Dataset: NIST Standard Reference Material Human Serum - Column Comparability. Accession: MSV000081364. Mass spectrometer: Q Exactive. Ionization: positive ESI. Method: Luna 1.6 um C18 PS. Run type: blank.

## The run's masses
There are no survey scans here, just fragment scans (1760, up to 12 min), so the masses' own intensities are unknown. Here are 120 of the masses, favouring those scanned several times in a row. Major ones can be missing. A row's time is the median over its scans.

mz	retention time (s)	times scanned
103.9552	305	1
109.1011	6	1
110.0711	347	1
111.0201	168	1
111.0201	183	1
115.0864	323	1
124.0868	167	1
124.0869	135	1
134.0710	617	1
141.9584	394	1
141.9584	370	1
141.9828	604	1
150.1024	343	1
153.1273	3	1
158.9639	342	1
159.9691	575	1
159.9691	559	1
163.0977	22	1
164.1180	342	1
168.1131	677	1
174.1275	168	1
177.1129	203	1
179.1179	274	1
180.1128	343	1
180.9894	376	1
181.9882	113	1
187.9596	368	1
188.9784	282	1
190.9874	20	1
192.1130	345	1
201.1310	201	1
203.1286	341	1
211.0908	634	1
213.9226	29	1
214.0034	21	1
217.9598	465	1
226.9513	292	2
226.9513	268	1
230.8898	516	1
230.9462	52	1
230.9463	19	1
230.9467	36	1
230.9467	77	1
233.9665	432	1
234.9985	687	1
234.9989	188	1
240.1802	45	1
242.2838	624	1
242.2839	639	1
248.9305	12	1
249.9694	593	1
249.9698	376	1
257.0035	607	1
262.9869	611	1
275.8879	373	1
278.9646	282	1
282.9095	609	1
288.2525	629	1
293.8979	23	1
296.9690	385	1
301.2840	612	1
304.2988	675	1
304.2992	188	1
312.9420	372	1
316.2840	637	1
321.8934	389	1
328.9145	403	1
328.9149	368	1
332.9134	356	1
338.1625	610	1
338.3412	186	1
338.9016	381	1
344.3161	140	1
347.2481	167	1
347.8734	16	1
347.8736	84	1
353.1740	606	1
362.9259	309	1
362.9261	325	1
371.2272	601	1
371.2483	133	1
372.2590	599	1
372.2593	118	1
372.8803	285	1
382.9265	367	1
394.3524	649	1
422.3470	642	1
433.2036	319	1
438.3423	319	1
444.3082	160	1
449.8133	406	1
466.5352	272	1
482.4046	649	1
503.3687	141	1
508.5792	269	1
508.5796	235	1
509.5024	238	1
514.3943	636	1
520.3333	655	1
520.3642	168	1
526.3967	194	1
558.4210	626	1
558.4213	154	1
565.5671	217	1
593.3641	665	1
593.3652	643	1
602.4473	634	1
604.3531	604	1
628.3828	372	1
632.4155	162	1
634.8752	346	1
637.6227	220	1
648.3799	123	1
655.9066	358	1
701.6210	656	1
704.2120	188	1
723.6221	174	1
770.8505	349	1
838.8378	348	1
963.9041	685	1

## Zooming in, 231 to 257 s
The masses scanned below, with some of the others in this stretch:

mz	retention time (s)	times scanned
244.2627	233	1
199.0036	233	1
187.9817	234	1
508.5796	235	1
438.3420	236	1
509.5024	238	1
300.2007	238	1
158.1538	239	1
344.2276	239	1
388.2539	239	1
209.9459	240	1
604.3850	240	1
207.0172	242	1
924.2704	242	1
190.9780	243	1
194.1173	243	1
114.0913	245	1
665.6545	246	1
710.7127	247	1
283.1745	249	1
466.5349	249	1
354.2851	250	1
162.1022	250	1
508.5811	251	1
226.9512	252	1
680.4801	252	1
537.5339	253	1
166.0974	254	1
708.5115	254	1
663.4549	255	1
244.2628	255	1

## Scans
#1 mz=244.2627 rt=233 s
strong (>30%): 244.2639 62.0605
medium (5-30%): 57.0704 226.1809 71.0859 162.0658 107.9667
Fragment formulas: 71.0859 C5H11+, 62.0605 C2H8NO+, 57.0704 C4H9+. Ion C15H34NO+, likely [M+H]+ of C15H33NO; structure open.
Ranked candidates for C15H33NO [M+H]+: 50% 2-(tridecan-2-ylamino)ethanol, CCCCCCCCCCCC(C)NCCO | 5% 2-tridecoxyethanamine, CCCCCCCCCCCCCOCCN | 45% not listed

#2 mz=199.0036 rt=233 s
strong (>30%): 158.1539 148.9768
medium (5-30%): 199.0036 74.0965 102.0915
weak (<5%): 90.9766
No annotation.

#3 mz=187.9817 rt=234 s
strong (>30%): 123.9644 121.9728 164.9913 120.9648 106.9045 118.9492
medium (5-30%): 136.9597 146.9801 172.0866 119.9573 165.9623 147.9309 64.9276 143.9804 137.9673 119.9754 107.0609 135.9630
Reads as inorganic or metal-containing ion.

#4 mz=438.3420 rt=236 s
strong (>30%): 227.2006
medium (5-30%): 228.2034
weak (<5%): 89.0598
Tentatively CCCCCCCCCCCC(=O)OCCOCCOCCOCCOCCO or a related isomer (C22H44O7, [M+NH4]+). Likely class: Fatty Acyls.
Ranked candidates for C22H44O7 [M+NH4]+: 43% CCCCCCCCCCCC(=O)OCCOCCOCCOCCOCCO | 57% not listed

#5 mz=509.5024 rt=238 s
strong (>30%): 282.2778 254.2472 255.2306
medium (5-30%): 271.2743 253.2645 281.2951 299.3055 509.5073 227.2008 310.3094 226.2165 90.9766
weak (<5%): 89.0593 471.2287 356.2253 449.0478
Fragments: 282.2778 C18H36NO+, 254.2472 C16H32NO+. Ion C32H65N2O2+, likely [M+H]+ of C32H64N2O2; structure open. Likely class: Fatty Acyls.
Ranked candidates for C32H64N2O2 [M+H]+: 50% N-[2-(tetradecanoylamino)ethyl]hexadecanamide, CCCCCCCCCCCCCCCC(=O)NCCNC(=O)CCCCCCCCCCCCC | 50% not listed

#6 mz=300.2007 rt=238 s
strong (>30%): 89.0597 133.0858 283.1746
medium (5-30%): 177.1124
Neutral losses: NH3 to 283.1746. [M+NH4]+ of C12H26O7; best candidate, uncertain: Hexaethylene glycol, OCCOCCOCCOCCOCCOCCO. Likely class: Organooxygen compounds.
Ranked candidates for C12H26O7 [M+NH4]+: 53% Hexaethylene glycol, OCCOCCOCCOCCOCCOCCO | 47% not listed

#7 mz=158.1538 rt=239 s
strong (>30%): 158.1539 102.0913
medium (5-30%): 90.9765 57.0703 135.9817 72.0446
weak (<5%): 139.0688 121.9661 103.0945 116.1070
Neutral losses: C4H8 to 102.0913. Ion C9H20NO+, likely [M+H]+ of C9H19NO; structure open. This scan alone may not settle the call.
Ranked candidates for C9H19NO [M+H]+: 4% 3-methyl-N-(2-methylpropyl)butanamide, CC(C)CNC(=O)CC(C)C | 4% N,N-dibutylformamide, CCCCN(C=O)CCCC | 4% N-(2-methylpropyl)pentanamide, CCCCC(=O)NCC(C)C | 88% not listed

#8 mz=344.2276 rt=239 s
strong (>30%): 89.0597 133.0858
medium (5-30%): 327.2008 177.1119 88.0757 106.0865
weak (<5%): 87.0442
heptaethylene glycol, OCCOCCOCCOCCOCCOCCOCCO or a close isomer (C14H30O8, [M+NH4]+). Likely class: Organooxygen compounds.
Ranked candidates for C14H30O8 [M+NH4]+: 48% heptaethylene glycol, OCCOCCOCCOCCOCCOCCOCCO | 52% not listed

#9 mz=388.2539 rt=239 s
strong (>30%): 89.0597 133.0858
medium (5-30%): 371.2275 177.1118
Neutral losses: NH3 to 371.2275. [M+NH4]+ of C16H34O9; best candidate, uncertain: Octaethylene glycol, OCCOCCOCCOCCOCCOCCOCCOCCO. Likely class: Organooxygen compounds.
Ranked candidates for C16H34O9 [M+NH4]+: 53% Octaethylene glycol, OCCOCCOCCOCCOCCOCCOCCOCCO | 47% not listed

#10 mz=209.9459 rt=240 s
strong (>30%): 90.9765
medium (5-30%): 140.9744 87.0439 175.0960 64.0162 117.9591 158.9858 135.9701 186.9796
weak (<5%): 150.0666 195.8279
Reads as inorganic or metal-containing ion.

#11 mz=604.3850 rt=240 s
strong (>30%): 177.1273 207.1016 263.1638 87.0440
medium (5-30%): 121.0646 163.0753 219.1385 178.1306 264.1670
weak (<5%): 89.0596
[M+NH4]+ of C34H50O8; best candidate, uncertain: Cc1cc(CCC(=O)OCCOCCOCCOC(=O)CCc2cc(C)c(O)c(C(C)(C)C)c2)cc(C(C)(C)C)c1O. Likely class: Benzene and substituted derivatives.
Ranked candidates for C34H50O8 [M+NH4]+: 62% Cc1cc(CCC(=O)OCCOCCOCCOC(=O)CCc2cc(C)c(O)c(C(C)(C)C)c2)cc(C(C)(C)C)c1O | 38% not listed

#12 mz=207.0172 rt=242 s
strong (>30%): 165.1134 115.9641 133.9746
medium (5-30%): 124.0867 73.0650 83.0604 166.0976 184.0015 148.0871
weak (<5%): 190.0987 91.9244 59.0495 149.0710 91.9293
No annotation.

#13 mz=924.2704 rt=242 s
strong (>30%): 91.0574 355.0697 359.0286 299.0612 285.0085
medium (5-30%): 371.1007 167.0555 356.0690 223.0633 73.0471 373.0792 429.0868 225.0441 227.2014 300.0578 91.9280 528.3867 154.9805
Reads as siloxane background ion.

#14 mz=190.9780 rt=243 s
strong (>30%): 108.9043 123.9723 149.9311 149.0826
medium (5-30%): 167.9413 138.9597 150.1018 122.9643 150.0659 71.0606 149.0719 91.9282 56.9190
Reads as inorganic or metal-containing ion.

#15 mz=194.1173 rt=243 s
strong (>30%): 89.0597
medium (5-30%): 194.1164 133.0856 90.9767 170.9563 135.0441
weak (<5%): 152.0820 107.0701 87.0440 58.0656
Neutral losses: C3H9N to 135.0441. Ion formula probably C11H16NO2+.

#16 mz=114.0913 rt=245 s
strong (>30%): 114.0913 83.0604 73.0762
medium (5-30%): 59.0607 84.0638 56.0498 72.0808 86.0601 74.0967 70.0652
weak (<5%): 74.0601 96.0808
Peaks explained: 96.0808 C6H10N+, 86.0601 C4H8NO+, 74.0601 C3H8NO+, 72.0808 C4H10N+, 70.0652 C4H8N+, 56.0498 C3H6N+. Ion C6H12NO+, likely [M+H]+ of C6H11NO; structure open.

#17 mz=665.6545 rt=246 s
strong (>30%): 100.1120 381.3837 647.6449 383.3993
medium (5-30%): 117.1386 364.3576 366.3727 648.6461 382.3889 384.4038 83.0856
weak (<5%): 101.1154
Assigned product ions: 381.3837 C24H49N2O+, 100.1120 C6H14N+. Ion C42H85N2O3+, likely [M+H]+ of C42H84N2O3; structure open. Likely class: Fatty Acyls.
Ranked candidates for C42H84N2O3 [M+H]+: 18% CCCCCCCCCCCCCCCCCC(=O)NCCCCCCNC(=O)CCCCCCCCCCC(O)CCCCCC (in silico) | 3% CCCCCCCCCCCCCCCCCC(=O)NCCCCCCNC(=O)CC(O)CCCCCCCCCCCCCCC (in silico) | 79% not listed

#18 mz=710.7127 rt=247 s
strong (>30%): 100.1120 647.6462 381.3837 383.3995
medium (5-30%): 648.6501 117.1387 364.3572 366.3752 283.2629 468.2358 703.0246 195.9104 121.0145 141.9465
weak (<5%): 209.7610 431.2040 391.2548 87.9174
Ranked ion formulas (unconfirmed): C44H92N3O3+, score 0.18.

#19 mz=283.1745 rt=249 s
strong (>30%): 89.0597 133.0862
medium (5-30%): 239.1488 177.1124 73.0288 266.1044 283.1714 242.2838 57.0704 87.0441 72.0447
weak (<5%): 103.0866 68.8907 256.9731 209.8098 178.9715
Assigned product ions: 133.0862 C6H13O3+, 89.0597 C4H9O2+. Formula C12H26O7, ion [M+H]+. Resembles Hexaethylene glycol (OCCOCCOCCOCCOCCOCCO) but not peak for peak; possibly an isomer. Belongs to Organic oxygen compounds > Organooxygen compounds.

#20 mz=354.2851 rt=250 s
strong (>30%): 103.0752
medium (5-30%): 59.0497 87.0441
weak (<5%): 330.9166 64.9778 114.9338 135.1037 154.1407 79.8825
Ion C17H40NO6+, likely [M+NH4]+ of C17H36O6; structure open. Likely class: Organooxygen compounds.
Ranked candidates for C17H36O6 [M+NH4]+: 24% CCCCOCCOCCOCOCCOCCOCCCC | 76% not listed

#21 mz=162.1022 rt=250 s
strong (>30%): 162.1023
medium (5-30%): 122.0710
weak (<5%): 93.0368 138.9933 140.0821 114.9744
Ion C9H12N3+, likely [M+H]+ of C9H11N3; structure open.

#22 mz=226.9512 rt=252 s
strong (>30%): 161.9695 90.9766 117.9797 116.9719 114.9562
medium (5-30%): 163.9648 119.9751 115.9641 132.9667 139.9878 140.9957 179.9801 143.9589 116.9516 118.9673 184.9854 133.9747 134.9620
Reads as salt cluster ion.

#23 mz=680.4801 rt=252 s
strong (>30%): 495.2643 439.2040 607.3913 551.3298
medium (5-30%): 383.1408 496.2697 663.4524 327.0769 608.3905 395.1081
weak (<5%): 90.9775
Fragments: 607.3913 C38H56O4P+, 551.3298 C34H48O4P+, 495.2643 C30H40O4P+, 439.2040 C26H32O4P+. Tris(2,4-di-tert-butylphenyl)phosphate, CC(C)(C)c1ccc(OP(=O)(Oc2ccc(C(C)(C)C)cc2C(C)(C)C)Oc2ccc(C(C)(C)C)cc2C(C)(C)C)c(C(C)(C)C)c1 or a close isomer (C42H63O4P, [M+NH4]+). Likely class: Organic phosphoric acids and derivatives.
Ranked candidates for C42H63O4P [M+NH4]+: 48% Tris(2,4-di-tert-butylphenyl)phosphate, CC(C)(C)c1ccc(OP(=O)(Oc2ccc(C(C)(C)C)cc2C(C)(C)C)Oc2ccc(C(C)(C)C)cc2C(C)(C)C)c(C(C)(C)C)c1 | 52% not listed

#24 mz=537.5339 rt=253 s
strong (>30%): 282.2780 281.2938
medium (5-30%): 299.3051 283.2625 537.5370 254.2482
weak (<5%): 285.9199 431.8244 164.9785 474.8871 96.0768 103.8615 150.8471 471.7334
Peaks explained: 282.2780 C18H36NO+, 281.2938 C18H37N2+. Tentatively N-[2-(hexadecanoylamino)ethyl]hexadecanamide, CCCCCCCCCCCCCCCC(=O)NCCNC(=O)CCCCCCCCCCCCCCC or a related isomer (C34H68N2O2, [M+H]+). Likely class: Fatty Acyls.
Ranked candidates for C34H68N2O2 [M+H]+: 41% N-[2-(hexadecanoylamino)ethyl]hexadecanamide, CCCCCCCCCCCCCCCC(=O)NCCNC(=O)CCCCCCCCCCCCCCC | 4% 2-hexyl-N-[2-(2-hexyldecanoylamino)ethyl]decanamide, CCCCCCCCC(CCCCCC)C(=O)NCCNC(=O)C(CCCCCC)CCCCCCCC | 55% not listed

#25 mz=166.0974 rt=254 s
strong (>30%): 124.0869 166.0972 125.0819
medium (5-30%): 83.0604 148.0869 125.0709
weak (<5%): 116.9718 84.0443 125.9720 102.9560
Neutral losses: H2O to 148.0869, C2H2O to 124.0869. Ion C8H12N3O+, likely [M+H]+ of C8H11N3O; structure open.
Ranked candidates for C8H11N3O [M+H]+: 9% N-(2,5-dimethylpyrimidin-4-yl)acetamide, CC(=O)Nc1nc(C)ncc1C (in silico) | 4% CC(=O)Nc1cnc(C)nc1C (in silico) | 4% CC(=O)Nc1nc(C)cnc1C (in silico) | 83% not listed

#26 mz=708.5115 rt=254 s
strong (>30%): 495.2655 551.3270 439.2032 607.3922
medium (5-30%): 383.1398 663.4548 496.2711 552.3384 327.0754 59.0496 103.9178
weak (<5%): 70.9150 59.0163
Neutral losses: C2H7N to 663.4548.

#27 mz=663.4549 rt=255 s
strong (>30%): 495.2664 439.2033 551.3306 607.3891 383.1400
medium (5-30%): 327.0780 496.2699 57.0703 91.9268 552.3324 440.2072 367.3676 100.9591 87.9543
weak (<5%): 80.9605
Elutes with scan 23, and the two masses fit one molecule, C42H63O4P, as [M+NH4]+ there and [M+H]+ here. Level 3: C42H63O4P | [M+H]+ | Tris(2,4-di-tert-butylphenyl)phosphate or isomer | CC(C)(C)c1ccc(OP(=O)(Oc2ccc(C(C)(C)C)cc2C(C)(C)C)Oc2ccc(C(C)(C)C)cc2C(C)(C)C)c(C(C)(C)C)c1. (Organic acids and derivatives > Organic phosphoric acids and derivatives)

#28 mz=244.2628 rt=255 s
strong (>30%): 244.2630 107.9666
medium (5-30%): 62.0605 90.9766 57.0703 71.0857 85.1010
Fragments: 85.1010 C6H13+, 71.0857 C5H11+, 62.0605 C2H8NO+, 57.0703 C4H9+. Ion C15H34NO+, likely [M+H]+ of C15H33NO; structure open.

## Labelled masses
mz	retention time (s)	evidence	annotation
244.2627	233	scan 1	probably C15H33NO [M+H]+
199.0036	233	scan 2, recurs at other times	no label (perhaps background, or a peak's tail)
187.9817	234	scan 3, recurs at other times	probably an inorganic or metal-containing ion (perhaps background, or a peak's tail)
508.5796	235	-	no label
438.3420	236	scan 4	tentatively CCCCCCCCCCCC(=O)OCCOCCOCCOCCOCCO or an isomer, C22H44O7 [M+NH4]+, usually a lab contaminant
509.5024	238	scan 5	probably C32H64N2O2 [M+H]+
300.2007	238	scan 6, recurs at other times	tentatively Hexaethylene glycol, C12H26O7 [M+NH4]+, usually a lab contaminant (perhaps background, or a peak's tail)
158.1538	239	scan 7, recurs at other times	probably C9H19NO [M+H]+ (perhaps background, or a peak's tail)
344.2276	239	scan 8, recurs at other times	heptaethylene glycol or an isomer, C14H30O8 [M+NH4]+, usually a lab contaminant (perhaps background, or a peak's tail)
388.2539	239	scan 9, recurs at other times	tentatively Octaethylene glycol, C16H34O9 [M+NH4]+, usually a lab contaminant (perhaps background, or a peak's tail)
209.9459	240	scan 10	probably an inorganic or metal-containing ion
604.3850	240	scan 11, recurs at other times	tentatively Cc1cc(CCC(=O)OCCOCCOCCOC(=O)CCc2cc(C)c(O)c(C(C)(C)C)c2)cc(C(C)(C)C)c1O, C34H50O8 [M+NH4]+, usually a lab contaminant (perhaps background, or a peak's tail)
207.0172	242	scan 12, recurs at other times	no label (perhaps background, or a peak's tail)
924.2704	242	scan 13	probably a siloxane background ion
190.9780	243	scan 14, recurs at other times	probably an inorganic or metal-containing ion (perhaps background, or a peak's tail)
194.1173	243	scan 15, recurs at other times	tentatively C11H16NO2+ (perhaps background, or a peak's tail)
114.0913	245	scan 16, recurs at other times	probably C6H11NO [M+H]+ (perhaps background, or a peak's tail)
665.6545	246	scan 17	probably C42H84N2O3 [M+H]+
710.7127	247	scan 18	no label
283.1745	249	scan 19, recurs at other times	tentatively Hexaethylene glycol or an isomer, C12H26O7 [M+H]+, usually a lab contaminant (perhaps background, or a peak's tail)
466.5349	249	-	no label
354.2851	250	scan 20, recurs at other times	probably C17H36O6 [M+NH4]+ (perhaps background, or a peak's tail)
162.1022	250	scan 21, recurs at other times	probably C9H11N3 [M+H]+ (perhaps background, or a peak's tail)
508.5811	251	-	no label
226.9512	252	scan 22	probably a salt cluster ion
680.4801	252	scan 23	Tris(2,4-di-tert-butylphenyl)phosphate or an isomer, C42H63O4P [M+NH4]+, usually a lab contaminant
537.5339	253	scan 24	tentatively N-[2-(hexadecanoylamino)ethyl]hexadecanamide or an isomer, C34H68N2O2 [M+H]+, usually a lab contaminant
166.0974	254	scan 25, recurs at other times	probably C8H11N3O [M+H]+ (perhaps background, or a peak's tail)
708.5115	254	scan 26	no label
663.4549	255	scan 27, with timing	probably [M+H]+ of the molecule that gives 680.4801 (Tris(2,4-di-tert-butylphenyl)phosphate or an isomer), usually a lab contaminant
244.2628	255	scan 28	probably C15H33NO [M+H]+

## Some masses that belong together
- At 252 s, 2 masses probably come from one molecule, Tris(2,4-di-tert-butylphenyl)phosphate or an isomer (C42H63O4P), usually a lab contaminant: 680.4801 [M+NH4]+ and 663.4549 [M+H]+.